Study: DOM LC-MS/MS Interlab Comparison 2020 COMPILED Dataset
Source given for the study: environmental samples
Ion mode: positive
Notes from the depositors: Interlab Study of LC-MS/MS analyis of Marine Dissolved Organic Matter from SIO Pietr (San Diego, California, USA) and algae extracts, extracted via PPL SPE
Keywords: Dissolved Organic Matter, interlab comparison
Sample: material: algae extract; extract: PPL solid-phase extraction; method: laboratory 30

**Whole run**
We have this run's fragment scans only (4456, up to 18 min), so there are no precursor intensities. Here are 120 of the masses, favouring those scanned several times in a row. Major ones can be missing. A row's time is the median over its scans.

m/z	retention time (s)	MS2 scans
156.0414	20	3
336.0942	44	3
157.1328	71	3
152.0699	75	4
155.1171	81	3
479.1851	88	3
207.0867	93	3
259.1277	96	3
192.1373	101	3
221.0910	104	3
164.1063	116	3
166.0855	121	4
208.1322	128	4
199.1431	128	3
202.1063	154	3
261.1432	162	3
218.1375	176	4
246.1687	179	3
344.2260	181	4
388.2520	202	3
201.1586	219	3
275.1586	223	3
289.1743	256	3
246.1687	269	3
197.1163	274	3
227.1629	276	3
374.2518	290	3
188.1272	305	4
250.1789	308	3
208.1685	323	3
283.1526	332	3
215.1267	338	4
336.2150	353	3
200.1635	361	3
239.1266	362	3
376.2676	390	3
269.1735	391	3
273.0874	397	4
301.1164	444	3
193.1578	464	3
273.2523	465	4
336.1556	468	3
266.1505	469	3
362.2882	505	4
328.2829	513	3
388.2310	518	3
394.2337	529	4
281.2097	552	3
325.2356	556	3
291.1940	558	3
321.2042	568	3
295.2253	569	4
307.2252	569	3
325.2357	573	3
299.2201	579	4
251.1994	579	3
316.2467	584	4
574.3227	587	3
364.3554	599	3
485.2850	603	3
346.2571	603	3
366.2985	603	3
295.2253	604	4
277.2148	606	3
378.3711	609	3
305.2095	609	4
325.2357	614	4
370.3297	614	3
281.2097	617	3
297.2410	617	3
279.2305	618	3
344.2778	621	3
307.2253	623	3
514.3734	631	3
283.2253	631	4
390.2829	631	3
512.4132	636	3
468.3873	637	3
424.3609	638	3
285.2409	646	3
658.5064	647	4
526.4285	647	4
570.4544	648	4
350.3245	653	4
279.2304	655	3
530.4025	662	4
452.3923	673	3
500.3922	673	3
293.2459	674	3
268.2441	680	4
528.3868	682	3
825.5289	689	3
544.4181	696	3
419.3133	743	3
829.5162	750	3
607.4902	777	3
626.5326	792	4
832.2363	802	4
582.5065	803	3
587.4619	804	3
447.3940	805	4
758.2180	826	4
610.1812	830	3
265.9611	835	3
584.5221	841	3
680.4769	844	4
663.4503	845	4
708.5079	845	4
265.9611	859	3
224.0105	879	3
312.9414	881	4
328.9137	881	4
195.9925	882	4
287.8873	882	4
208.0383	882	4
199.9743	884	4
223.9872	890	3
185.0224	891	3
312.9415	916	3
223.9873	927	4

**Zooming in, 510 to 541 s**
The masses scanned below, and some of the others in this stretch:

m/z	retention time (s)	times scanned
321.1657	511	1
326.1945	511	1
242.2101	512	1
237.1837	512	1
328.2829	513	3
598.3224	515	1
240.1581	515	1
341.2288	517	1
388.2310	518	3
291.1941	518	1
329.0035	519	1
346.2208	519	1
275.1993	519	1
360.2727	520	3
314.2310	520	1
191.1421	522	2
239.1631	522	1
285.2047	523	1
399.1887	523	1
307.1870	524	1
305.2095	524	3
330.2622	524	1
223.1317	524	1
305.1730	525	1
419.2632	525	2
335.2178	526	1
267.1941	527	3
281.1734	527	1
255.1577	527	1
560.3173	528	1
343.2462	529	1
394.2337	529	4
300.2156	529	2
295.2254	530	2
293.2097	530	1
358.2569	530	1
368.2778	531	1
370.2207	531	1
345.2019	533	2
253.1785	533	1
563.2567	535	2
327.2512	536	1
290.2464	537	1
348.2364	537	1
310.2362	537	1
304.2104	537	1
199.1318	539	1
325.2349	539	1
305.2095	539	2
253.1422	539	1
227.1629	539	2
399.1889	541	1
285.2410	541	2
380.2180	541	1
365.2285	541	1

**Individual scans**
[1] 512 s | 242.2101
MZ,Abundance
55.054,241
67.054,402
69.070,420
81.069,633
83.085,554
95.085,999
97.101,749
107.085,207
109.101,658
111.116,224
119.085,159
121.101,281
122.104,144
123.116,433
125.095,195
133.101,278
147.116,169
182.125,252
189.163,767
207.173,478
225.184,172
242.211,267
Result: The ion is C14H28NO2+. Estimated probability 1.00.
Annotated peaks:
- 242.211 C14H28NO2+ precursor
- 225.184 C14H25O2+ loss of NH3
- 207.173 C14H23O+ loss of H2O + NH3
- 189.163 C14H21+ loss of 2 H2O + NH3
- 147.116 C11H15+
- 133.101 C10H13+
- 125.095 C8H13O+ loss of C6H15NO
- 123.116 C9H15+ loss of C5H13NO2
- 121.101 C9H13+
- 119.085 C9H11+
- 111.116 C8H15+ loss of C6H13NO2
- 109.101 C8H13+ loss of C6H15NO2
- 107.085 C8H11+
- 97.101 C7H13+ loss of C7H15NO2
- 95.085 C7H11+ loss of C7H17NO2
- 83.085 C6H11+ loss of C8H17NO2
- 81.069 C6H9+ loss of C8H19NO2
- 69.070 C5H9+ loss of C9H19NO2
- 67.054 C5H7+ loss of C9H21NO2
- 55.054 C4H7+ loss of C10H21NO2

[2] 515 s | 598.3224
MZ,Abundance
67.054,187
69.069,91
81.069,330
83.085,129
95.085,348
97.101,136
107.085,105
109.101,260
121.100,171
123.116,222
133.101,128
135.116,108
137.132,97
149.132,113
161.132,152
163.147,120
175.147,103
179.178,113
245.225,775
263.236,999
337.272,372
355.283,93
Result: Tentatively the lipid SQMG 18:2 (C27H48O11S, [M+NH4]+). Estimated probability 0.57.
Annotated peaks:
- 355.283 C21H39O4+
- 337.272 C21H37O3+
- 263.236 C18H31O+
- 245.225 C18H29+
- 179.178 C13H23+
- 175.147 C13H19+
- 163.147 C12H19+
- 161.132 C12H17+
- 149.132 C11H17+
- 137.132 C10H17+
- 135.116 C10H15+
- 133.101 C10H13+
- 123.116 C9H15+
- 121.100 C9H13+
- 109.101 C8H13+
- 107.085 C8H11+
- 97.101 C7H13+
- 95.085 C7H11+
- 83.085 C6H11+
- 81.069 C6H9+
- 69.069 C5H9+
- 67.054 C5H7+

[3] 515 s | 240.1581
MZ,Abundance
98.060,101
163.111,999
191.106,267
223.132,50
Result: The ion is C13H22NO3+. Estimated probability 1.00.
Annotated peaks:
- 223.132 C13H19O3+ loss of NH3
- 191.106 C12H15O2+
- 163.111 C11H15O+ loss of C2H7NO2

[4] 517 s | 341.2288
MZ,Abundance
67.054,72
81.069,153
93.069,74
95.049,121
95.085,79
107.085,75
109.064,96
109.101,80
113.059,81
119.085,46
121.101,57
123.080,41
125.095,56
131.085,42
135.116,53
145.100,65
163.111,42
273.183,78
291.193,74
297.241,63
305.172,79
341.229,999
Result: Fragments with one fitting formula: 145.100 C11H13+, 135.116 C10H15+, 131.085 C10H11+, 125.095 C8H13O+, 123.080 C8H11O+, 121.101 C9H13+, 119.085 C9H11+, 113.059 C6H9O2+, 109.101 C8H13+, 109.064 C7H9O+, 107.085 C8H11+, 95.085 C7H11+, 95.049 C6H7O+, 93.069 C7H9+, 81.069 C6H9+, 67.054 C5H7+. Formula: undetermined. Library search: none.

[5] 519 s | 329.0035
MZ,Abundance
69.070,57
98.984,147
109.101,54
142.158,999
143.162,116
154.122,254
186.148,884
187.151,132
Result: Fragments with one fitting formula: 109.101 C8H13+, 69.070 C5H9+. Formula: undetermined. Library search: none.

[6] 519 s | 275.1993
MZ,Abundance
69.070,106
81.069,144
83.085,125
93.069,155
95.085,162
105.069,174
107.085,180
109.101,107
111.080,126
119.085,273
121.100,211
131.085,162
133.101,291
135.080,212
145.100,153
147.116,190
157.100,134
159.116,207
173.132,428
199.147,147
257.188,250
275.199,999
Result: The ion is C18H27O2+. Estimated probability 1.00.
Annotated peaks:
- 275.199 C18H27O2+ precursor
- 257.188 C18H25O+ loss of H2O
- 199.147 C15H19+ loss of C3H8O2
- 173.132 C13H17+ loss of C5H10O2
- 159.116 C12H15+ loss of C6H12O2
- 157.100 C12H13+ loss of C6H14O2
- 147.116 C11H15+ loss of C7H12O2
- 145.100 C11H13+ loss of C7H14O2
- 135.080 C9H11O+ loss of C9H16O
- 133.101 C10H13+ loss of C8H14O2
- 131.085 C10H11+ loss of C8H16O2
- 121.100 C9H13+ loss of C9H14O2
- 119.085 C9H11+ loss of C9H16O2
- 111.080 C7H11O+ loss of C11H16O
- 109.101 C8H13+ loss of C10H14O2
- 107.085 C8H11+ loss of C10H16O2
- 105.069 C8H9+ loss of C10H18O2
- 95.085 C7H11+ loss of C11H16O2
- 93.069 C7H9+ loss of C11H18O2
- 83.085 C6H11+ loss of C12H16O2
- 81.069 C6H9+ loss of C12H18O2
- 69.070 C5H9+

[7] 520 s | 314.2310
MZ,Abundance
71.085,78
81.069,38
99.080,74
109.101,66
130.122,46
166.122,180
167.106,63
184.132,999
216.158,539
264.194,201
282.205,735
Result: The ion is C17H32NO4+. Estimated probability 0.98.
Annotated peaks:
- 282.205 C16H28NO3+ loss of CH4O
- 264.194 C16H26NO2+
- 216.158 C11H22NO3+ loss of C6H10O
- 184.132 C10H18NO2+ loss of C7H14O2
- 167.106 C10H15O2+ loss of C7H17NO2
- 166.122 C10H16NO+ loss of C7H16O3
- 130.122 C7H16NO+ loss of C10H16O3
- 109.101 C8H13+
- 99.080 C6H11O+
- 71.085 C5H11+

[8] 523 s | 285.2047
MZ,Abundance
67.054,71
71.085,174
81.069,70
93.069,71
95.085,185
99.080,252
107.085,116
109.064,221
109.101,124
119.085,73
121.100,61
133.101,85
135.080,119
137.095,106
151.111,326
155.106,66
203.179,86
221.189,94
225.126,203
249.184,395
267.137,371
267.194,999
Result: Likely formula C16H28O4 ([M+H]+, ion C16H29O4+). Estimated probability 0.78.
Annotated peaks:
- 267.194 C16H27O3+ loss of H2O
- 249.184 C16H25O2+ loss of 2 H2O
- 221.189 C15H25O+ loss of CH2O2 + H2O
- 203.179 C15H23+
- 155.106 C9H15O2+ loss of C7H14O2
- 151.111 C10H15O+ loss of C6H14O3
- 137.095 C9H13O+ loss of C7H16O3
- 135.080 C9H11O+
- 133.101 C10H13+
- 121.100 C9H13+ loss of C7H16O4
- 119.085 C9H11+
- 109.101 C8H13+ loss of C8H16O4
- 109.064 C7H9O+ loss of C9H20O3
- 107.085 C8H11+ loss of C8H18O4
- 99.080 C6H11O+ loss of C10H18O3
- 95.085 C7H11+ loss of C9H18O4
- 93.069 C7H9+ loss of C9H20O4
- 81.069 C6H9+
- 71.085 C5H11+
- 67.054 C5H7+

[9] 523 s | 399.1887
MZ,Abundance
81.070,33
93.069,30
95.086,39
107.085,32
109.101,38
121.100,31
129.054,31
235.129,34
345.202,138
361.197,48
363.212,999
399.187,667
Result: Likely formula C19H33ClO5 ([M+Na]+, ion C19H33ClNaO5+). Estimated probability 0.93. Class: Fatty Acyls.
Annotated peaks:
- 399.187 C19H33ClNaO5+ precursor
- 363.212 C19H32NaO5+ loss of HCl

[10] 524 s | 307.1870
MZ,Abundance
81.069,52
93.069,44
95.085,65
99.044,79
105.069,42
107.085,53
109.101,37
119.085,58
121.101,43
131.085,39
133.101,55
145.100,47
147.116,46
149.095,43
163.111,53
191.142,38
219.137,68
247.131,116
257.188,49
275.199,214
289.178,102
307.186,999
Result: Elutes with scan 8, and together they fit one molecule, C16H28O4, as [M+H]+ there and [M+Na]+ here. That would make the ion C16H28NaO4+.
Annotated peaks:
- 307.186 C16H28NaO4+ precursor
- 219.137 C14H19O2+
- 191.142 C13H19O+
- 163.111 C11H15O+
- 149.095 C10H13O+
- 147.116 C11H15+
- 145.100 C11H13+
- 133.101 C10H13+
- 131.085 C10H11+
- 121.101 C9H13+ loss of C7H15NaO4
- 119.085 C9H11+
- 109.101 C8H13+ loss of C8H15NaO4
- 107.085 C8H11+
- 105.069 C8H9+
- 99.044 C5H7O2+
- 95.085 C7H11+
- 93.069 C7H9+
- 81.069 C6H9+

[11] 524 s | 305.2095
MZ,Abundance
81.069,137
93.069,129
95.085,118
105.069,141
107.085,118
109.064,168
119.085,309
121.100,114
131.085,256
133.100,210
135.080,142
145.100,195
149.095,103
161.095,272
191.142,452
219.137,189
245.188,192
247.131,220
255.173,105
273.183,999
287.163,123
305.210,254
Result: The ion is C19H29O3+. Estimated probability 1.00.
Annotated peaks:
- 305.210 C19H29O3+ precursor
- 273.183 C18H25O2+ loss of CH4O
- 255.173 C18H23O+
- 247.131 C15H19O3+ loss of C4H10
- 245.188 C17H25O+ loss of C2H4O2
- 219.137 C14H19O2+ loss of C5H10O
- 191.142 C13H19O+ loss of C6H10O2
- 161.095 C11H13O+ loss of C8H16O2
- 149.095 C10H13O+ loss of C9H16O2
- 145.100 C11H13+ loss of C8H16O3
- 135.080 C9H11O+ loss of C10H18O2
- 133.100 C10H13+ loss of C9H16O3
- 131.085 C10H11+ loss of C9H18O3
- 121.100 C9H13+ loss of C10H16O3
- 119.085 C9H11+ loss of C10H18O3
- 109.064 C7H9O+ loss of C12H20O2
- 107.085 C8H11+ loss of C11H18O3
- 105.069 C8H9+
- 95.085 C7H11+
- 93.069 C7H9+
- 81.069 C6H9+
Candidates for C19H28O3 [M+H]+, with the chance of each:
- 0.20 CCC=CC=C1C(=O)C=CC1CCCCCCCC(=O)OC
- 0.80 something else

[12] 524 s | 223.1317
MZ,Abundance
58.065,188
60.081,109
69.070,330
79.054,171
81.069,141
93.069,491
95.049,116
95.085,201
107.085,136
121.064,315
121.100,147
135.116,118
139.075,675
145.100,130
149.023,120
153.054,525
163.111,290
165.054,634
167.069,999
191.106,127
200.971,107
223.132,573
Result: The ion is C13H19O3+. Estimated probability 1.00.
Annotated peaks:
- 223.132 C13H19O3+ precursor
- 191.106 C12H15O2+ loss of CH4O
- 167.069 C9H11O3+ loss of C4H8
- 165.054 C9H9O3+ loss of C4H10
- 163.111 C11H15O+ loss of C2H4O2
- 153.054 C8H9O3+ loss of C5H10
- 145.100 C11H13+ loss of C2H6O3
- 139.075 C8H11O2+ loss of C5H8O
- 135.116 C10H15+ loss of C3H4O3
- 121.100 C9H13+ loss of C4H6O3
- 121.064 C8H9O+ loss of C5H10O2
- 107.085 C8H11+ loss of C5H8O3
- 95.085 C7H11+ loss of C6H8O3
- 95.049 C6H7O+ loss of C7H12O2
- 93.069 C7H9+ loss of C6H10O3
- 81.069 C6H9+ loss of C7H10O3
- 79.054 C6H7+ loss of C7H12O3
- 69.070 C5H9+ loss of C8H10O3

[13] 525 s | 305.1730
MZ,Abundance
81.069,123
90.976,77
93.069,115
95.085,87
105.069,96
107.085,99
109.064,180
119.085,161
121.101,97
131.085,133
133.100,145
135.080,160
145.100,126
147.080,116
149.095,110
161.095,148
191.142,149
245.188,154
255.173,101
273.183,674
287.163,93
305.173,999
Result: The ion is C18H25O4+. Estimated probability 0.98.
Annotated peaks:
- 305.173 C18H25O4+ precursor
- 287.163 C18H23O3+ loss of H2O
- 191.142 C13H19O+ loss of C5H6O3
- 161.095 C11H13O+ loss of C7H12O3
- 149.095 C10H13O+ loss of C8H12O3
- 147.080 C10H11O+ loss of C8H14O3
- 145.100 C11H13+ loss of C7H12O4
- 135.080 C9H11O+ loss of C9H14O3
- 133.100 C10H13+ loss of C8H12O4
- 131.085 C10H11+ loss of C8H14O4
- 121.101 C9H13+ loss of C9H12O4
- 119.085 C9H11+ loss of C9H14O4
- 109.064 C7H9O+ loss of C11H16O3
- 107.085 C8H11+ loss of C10H14O4
- 105.069 C8H9+
- 95.085 C7H11+
- 93.069 C7H9+
- 81.069 C6H9+

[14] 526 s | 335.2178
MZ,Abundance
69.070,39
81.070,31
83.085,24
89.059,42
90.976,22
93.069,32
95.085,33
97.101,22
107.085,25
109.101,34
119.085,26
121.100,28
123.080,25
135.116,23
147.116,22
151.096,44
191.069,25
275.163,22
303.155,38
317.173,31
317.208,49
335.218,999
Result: The ion is C18H32NaO4+. This ion alone may not settle the call. Estimated probability 0.94.
Annotated peaks:
- 335.218 C18H32NaO4+ precursor
- 151.096 C6H15O4+ loss of C12H17Na
- 147.116 C11H15+
- 135.116 C10H15+
- 123.080 C8H11O+
- 121.100 C9H13+
- 119.085 C9H11+
- 109.101 C8H13+
- 107.085 C8H11+
- 97.101 C7H13+
- 95.085 C7H11+
- 93.069 C7H9+
- 83.085 C6H11+
- 81.070 C6H9+
- 69.070 C5H9+

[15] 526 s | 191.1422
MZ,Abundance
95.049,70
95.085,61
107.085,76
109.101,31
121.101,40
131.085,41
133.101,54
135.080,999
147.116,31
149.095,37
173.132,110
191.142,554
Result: The ion is C13H19O+. Estimated probability 1.00.
Annotated peaks:
- 191.142 C13H19O+ precursor
- 173.132 C13H17+ loss of H2O
- 135.080 C9H11O+ loss of C4H8
- 133.101 C10H13+ loss of C3H6O
- 131.085 C10H11+ loss of C3H8O
- 121.101 C9H13+ loss of C4H6O
- 107.085 C8H11+ loss of C5H8O
- 95.085 C7H11+ loss of C6H8O
- 95.049 C6H7O+ loss of C7H12

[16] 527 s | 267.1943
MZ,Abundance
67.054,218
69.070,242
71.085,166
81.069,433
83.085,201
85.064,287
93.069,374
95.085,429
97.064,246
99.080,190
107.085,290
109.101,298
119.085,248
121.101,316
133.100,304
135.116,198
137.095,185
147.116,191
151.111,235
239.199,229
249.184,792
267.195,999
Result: The ion is C16H27O3+. Estimated probability 1.00.
Annotated peaks:
- 267.195 C16H27O3+ precursor
- 249.184 C16H25O2+ loss of H2O
- 239.199 C15H27O2+ loss of CO
- 151.111 C10H15O+ loss of C6H12O2
- 147.116 C11H15+ loss of C5H12O3
- 137.095 C9H13O+ loss of C7H14O2
- 135.116 C10H15+ loss of C6H12O3
- 133.100 C10H13+ loss of C6H14O3
- 121.101 C9H13+ loss of C7H14O3
- 119.085 C9H11+ loss of C7H16O3
- 109.101 C8H13+ loss of C8H14O3
- 107.085 C8H11+ loss of C8H16O3
- 99.080 C6H11O+ loss of C10H16O2
- 97.064 C6H9O+ loss of C10H18O2
- 95.085 C7H11+ loss of C9H16O3
- 93.069 C7H9+ loss of C9H18O3
- 85.064 C5H9O+ loss of C11H18O2
- 83.085 C6H11+ loss of C10H16O3
- 81.069 C6H9+ loss of C10H18O3
- 71.085 C5H11+ loss of C11H16O3
- 69.070 C5H9+ loss of C11H18O3
- 67.054 C5H7+

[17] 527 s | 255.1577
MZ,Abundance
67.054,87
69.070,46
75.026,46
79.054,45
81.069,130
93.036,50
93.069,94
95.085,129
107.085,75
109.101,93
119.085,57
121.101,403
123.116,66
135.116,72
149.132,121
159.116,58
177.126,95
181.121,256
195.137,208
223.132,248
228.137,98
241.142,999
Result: Likely formula C14H22O4 ([M+H]+, ion C14H23O4+). Estimated probability 0.78.
Annotated peaks:
- 241.142 C13H21O4+ loss of CH2
- 223.132 C13H19O3+ loss of CH4O
- 195.137 C12H19O2+ loss of C2H4O2
- 181.121 C11H17O2+ loss of C3H6O2
- 177.126 C12H17O+ loss of C2H6O3
- 159.116 C12H15+
- 149.132 C11H17+ loss of C3H6O4
- 135.116 C10H15+ loss of C4H8O4
- 123.116 C9H15+ loss of C5H8O4
- 121.101 C9H13+ loss of C5H10O4
- 119.085 C9H11+ loss of C5H12O4
- 109.101 C8H13+ loss of C6H10O4
- 107.085 C8H11+ loss of C6H12O4
- 95.085 C7H11+ loss of C7H12O4
- 93.069 C7H9+ loss of C7H14O4
- 81.069 C6H9+ loss of C8H14O4
- 79.054 C6H7+ loss of C8H16O4
- 69.070 C5H9+ loss of C9H14O4
- 67.054 C5H7+ loss of C9H16O4

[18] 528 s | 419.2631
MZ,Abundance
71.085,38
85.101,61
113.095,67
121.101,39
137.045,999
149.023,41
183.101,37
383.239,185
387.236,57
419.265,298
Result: Likely formula C22H34N4O4 ([M+H]+, ion C22H35N4O4+). Estimated probability 0.83.
Annotated peaks:
- 419.265 C22H35N4O4+ precursor
- 387.236 C21H31N4O3+ loss of CH4O
- 149.023 C8H5O3+
- 137.045 C5H5N4O+
- 113.095 C7H13O+
- 85.101 C6H13+

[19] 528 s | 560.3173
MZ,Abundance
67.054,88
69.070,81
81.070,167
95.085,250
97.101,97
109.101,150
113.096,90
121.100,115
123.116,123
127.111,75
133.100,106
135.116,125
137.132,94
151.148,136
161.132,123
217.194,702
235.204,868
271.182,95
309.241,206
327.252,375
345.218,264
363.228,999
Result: Fragments with one fitting formula: 161.132 C12H17+, 151.148 C11H19+, 137.132 C10H17+, 135.116 C10H15+, 133.100 C10H13+, 127.111 C8H15O+, 123.116 C9H15+, 121.100 C9H13+, 113.096 C7H13O+, 109.101 C8H13+, 97.101 C7H13+, 95.085 C7H11+, 81.070 C6H9+, 69.070 C5H9+, 67.054 C5H7+. Formula: undetermined. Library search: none.

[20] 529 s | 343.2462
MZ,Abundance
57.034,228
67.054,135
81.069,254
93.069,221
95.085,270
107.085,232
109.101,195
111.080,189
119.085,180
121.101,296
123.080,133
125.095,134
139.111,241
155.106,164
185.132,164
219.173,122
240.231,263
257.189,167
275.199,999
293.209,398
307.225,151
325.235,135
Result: Likely formula C19H34O5 ([M+H]+, ion C19H35O5+). Estimated probability 0.83.
Annotated peaks:
- 325.235 C19H33O4+ loss of H2O
- 307.225 C19H31O3+ loss of 2 H2O
- 293.209 C18H29O3+
- 275.199 C18H27O2+
- 257.189 C18H25O+
- 185.132 C14H17+
- 155.106 C9H15O2+ loss of C10H20O3
- 139.111 C9H15O+
- 125.095 C8H13O+
- 123.080 C8H11O+
- 121.101 C9H13+
- 119.085 C9H11+
- 111.080 C7H11O+
- 109.101 C8H13+
- 107.085 C8H11+
- 95.085 C7H11+
- 93.069 C7H9+
- 81.069 C6H9+
- 67.054 C5H7+
- 57.034 C3H5O+

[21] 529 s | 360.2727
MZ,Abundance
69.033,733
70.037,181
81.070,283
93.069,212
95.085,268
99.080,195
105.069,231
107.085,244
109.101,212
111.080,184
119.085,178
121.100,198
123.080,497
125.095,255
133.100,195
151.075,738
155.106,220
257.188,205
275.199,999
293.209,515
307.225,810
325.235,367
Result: The ion is C19H38NO5+. Estimated probability 1.00.
Annotated peaks:
- 325.235 C19H33O4+ loss of H2O + NH3
- 307.225 C19H31O3+ loss of 2 H2O + NH3
- 293.209 C18H29O3+
- 275.199 C18H27O2+
- 257.188 C18H25O+
- 155.106 C9H15O2+
- 151.075 C9H11O2+
- 133.100 C10H13+
- 125.095 C8H13O+
- 123.080 C8H11O+
- 121.100 C9H13+
- 119.085 C9H11+
- 111.080 C7H11O+
- 109.101 C8H13+
- 107.085 C8H11+
- 105.069 C8H9+
- 99.080 C6H11O+
- 95.085 C7H11+
- 93.069 C7H9+
- 81.070 C6H9+
- 69.033 C4H5O+

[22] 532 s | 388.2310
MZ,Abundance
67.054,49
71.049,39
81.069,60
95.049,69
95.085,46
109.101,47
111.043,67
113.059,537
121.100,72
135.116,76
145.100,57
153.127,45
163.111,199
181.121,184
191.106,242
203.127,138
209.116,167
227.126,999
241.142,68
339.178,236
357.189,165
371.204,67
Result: Likely formula C19H30O7 ([M+NH4]+, ion C19H34NO7+). Estimated probability 0.99.
Annotated peaks:
- 371.204 C19H31O7+ loss of NH3
- 357.189 C18H29O7+ loss of CH5N
- 339.178 C18H27O6+
- 241.142 C13H21O4+ loss of C6H13NO3
- 227.126 C12H19O4+ loss of C7H15NO3
- 209.116 C12H17O3+ loss of C7H17NO4
- 203.127 C10H19O4+ loss of C9H15NO3
- 191.106 C12H15O2+
- 181.121 C11H17O2+
- 163.111 C11H15O+
- 153.127 C10H17O+
- 145.100 C11H13+
- 135.116 C10H15+
- 121.100 C9H13+
- 113.059 C6H9O2+
- 111.043 C6H7O2+
- 109.101 C8H13+
- 95.085 C7H11+
- 95.049 C6H7O+
- 81.069 C6H9+
- 67.054 C5H7+

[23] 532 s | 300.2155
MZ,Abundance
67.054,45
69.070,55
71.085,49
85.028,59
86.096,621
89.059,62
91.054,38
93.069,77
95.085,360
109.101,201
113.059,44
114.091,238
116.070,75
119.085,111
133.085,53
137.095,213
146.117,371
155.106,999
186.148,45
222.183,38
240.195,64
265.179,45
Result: The ion is C16H30NO4+. Estimated probability 0.99.
Annotated peaks:
- 265.179 C16H25O3+ loss of H2O + NH3
- 240.195 C14H26NO2+ loss of C2H4O2
- 186.148 C10H20NO2+ loss of C6H10O2
- 155.106 C9H15O2+ loss of C7H15NO2
- 146.117 C7H16NO2+ loss of C9H14O2
- 137.095 C9H13O+ loss of C7H17NO3
- 119.085 C9H11+
- 116.070 C5H10NO2+ loss of C11H20O2
- 114.091 C6H12NO+ loss of C10H18O3
- 113.059 C6H9O2+ loss of C10H21NO2
- 109.101 C8H13+ loss of C8H17NO4
- 95.085 C7H11+
- 93.069 C7H9+
- 86.096 C5H12N+
- 85.028 C4H5O2+
- 71.085 C5H11+
- 69.070 C5H9+
- 67.054 C5H7+

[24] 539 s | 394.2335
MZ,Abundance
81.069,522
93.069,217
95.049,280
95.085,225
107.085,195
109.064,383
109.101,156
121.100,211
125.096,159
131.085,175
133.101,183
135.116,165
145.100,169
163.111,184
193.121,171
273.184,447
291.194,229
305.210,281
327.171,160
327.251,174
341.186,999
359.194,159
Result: Best ion formula, uncertain: C19H37ClNO5+. Estimated probability 0.82.
Annotated peaks:
- 341.186 C19H30ClO3+ loss of 2 H2O + NH3
- 327.251 C19H35O4+ loss of H2ClNO
- 327.171 C18H28ClO3+
- 193.121 C12H17O2+
- 163.111 C11H15O+
- 145.100 C11H13+
- 135.116 C10H15+
- 133.101 C10H13+
- 131.085 C10H11+
- 125.096 C8H13O+
- 121.100 C9H13+
- 109.101 C8H13+
- 109.064 C7H9O+
- 107.085 C8H11+
- 95.085 C7H11+
- 95.049 C6H7O+
- 93.069 C7H9+
- 81.069 C6H9+

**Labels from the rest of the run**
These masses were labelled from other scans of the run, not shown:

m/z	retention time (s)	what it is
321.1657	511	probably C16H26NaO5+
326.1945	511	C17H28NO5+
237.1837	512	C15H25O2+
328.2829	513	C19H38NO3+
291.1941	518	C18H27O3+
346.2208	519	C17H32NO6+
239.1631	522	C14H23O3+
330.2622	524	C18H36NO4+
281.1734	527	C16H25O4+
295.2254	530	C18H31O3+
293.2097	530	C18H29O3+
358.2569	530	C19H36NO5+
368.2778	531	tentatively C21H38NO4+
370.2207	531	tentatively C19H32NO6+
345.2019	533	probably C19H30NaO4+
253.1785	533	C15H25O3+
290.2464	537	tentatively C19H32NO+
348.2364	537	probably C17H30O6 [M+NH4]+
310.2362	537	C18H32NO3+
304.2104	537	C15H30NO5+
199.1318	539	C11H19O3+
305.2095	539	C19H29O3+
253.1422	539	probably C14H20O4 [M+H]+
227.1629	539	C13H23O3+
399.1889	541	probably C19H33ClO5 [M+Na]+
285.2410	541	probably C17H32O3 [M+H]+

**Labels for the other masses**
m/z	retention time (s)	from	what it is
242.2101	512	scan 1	C14H28NO2+
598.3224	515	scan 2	tentatively SQMG 18:2, C27H48O11S [M+NH4]+
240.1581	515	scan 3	C13H22NO3+
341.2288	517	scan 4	no label
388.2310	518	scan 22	probably C19H30O7 [M+NH4]+
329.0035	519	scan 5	no label
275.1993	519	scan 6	C18H27O2+
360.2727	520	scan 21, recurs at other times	C19H38NO5+ (perhaps background, or a peak's tail)
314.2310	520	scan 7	C17H32NO4+
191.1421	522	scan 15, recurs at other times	C13H19O+ (perhaps background, or a peak's tail)
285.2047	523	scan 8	probably C16H28O4 [M+H]+
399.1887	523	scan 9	probably C19H33ClO5 [M+Na]+
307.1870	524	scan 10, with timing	probably [M+Na]+ of the molecule that gives 285.2047 (C16H28O4)
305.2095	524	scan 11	C19H29O3+
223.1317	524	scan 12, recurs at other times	C13H19O3+ (perhaps background, or a peak's tail)
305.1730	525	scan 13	C18H25O4+
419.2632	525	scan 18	probably C22H34N4O4 [M+H]+
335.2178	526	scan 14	probably C18H32NaO4+
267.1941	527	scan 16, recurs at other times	C16H27O3+ (perhaps background, or a peak's tail)
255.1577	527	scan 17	probably C14H22O4 [M+H]+
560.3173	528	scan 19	no label
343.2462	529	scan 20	probably C19H34O5 [M+H]+
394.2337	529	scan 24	tentatively C19H37ClNO5+
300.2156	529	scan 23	C16H30NO4+
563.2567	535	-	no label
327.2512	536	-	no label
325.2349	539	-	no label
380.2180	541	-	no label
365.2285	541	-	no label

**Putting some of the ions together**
- At 523 s, 2 masses probably come from one molecule, C16H28O4: 285.2047 [M+H]+ and 307.1870 [M+Na]+.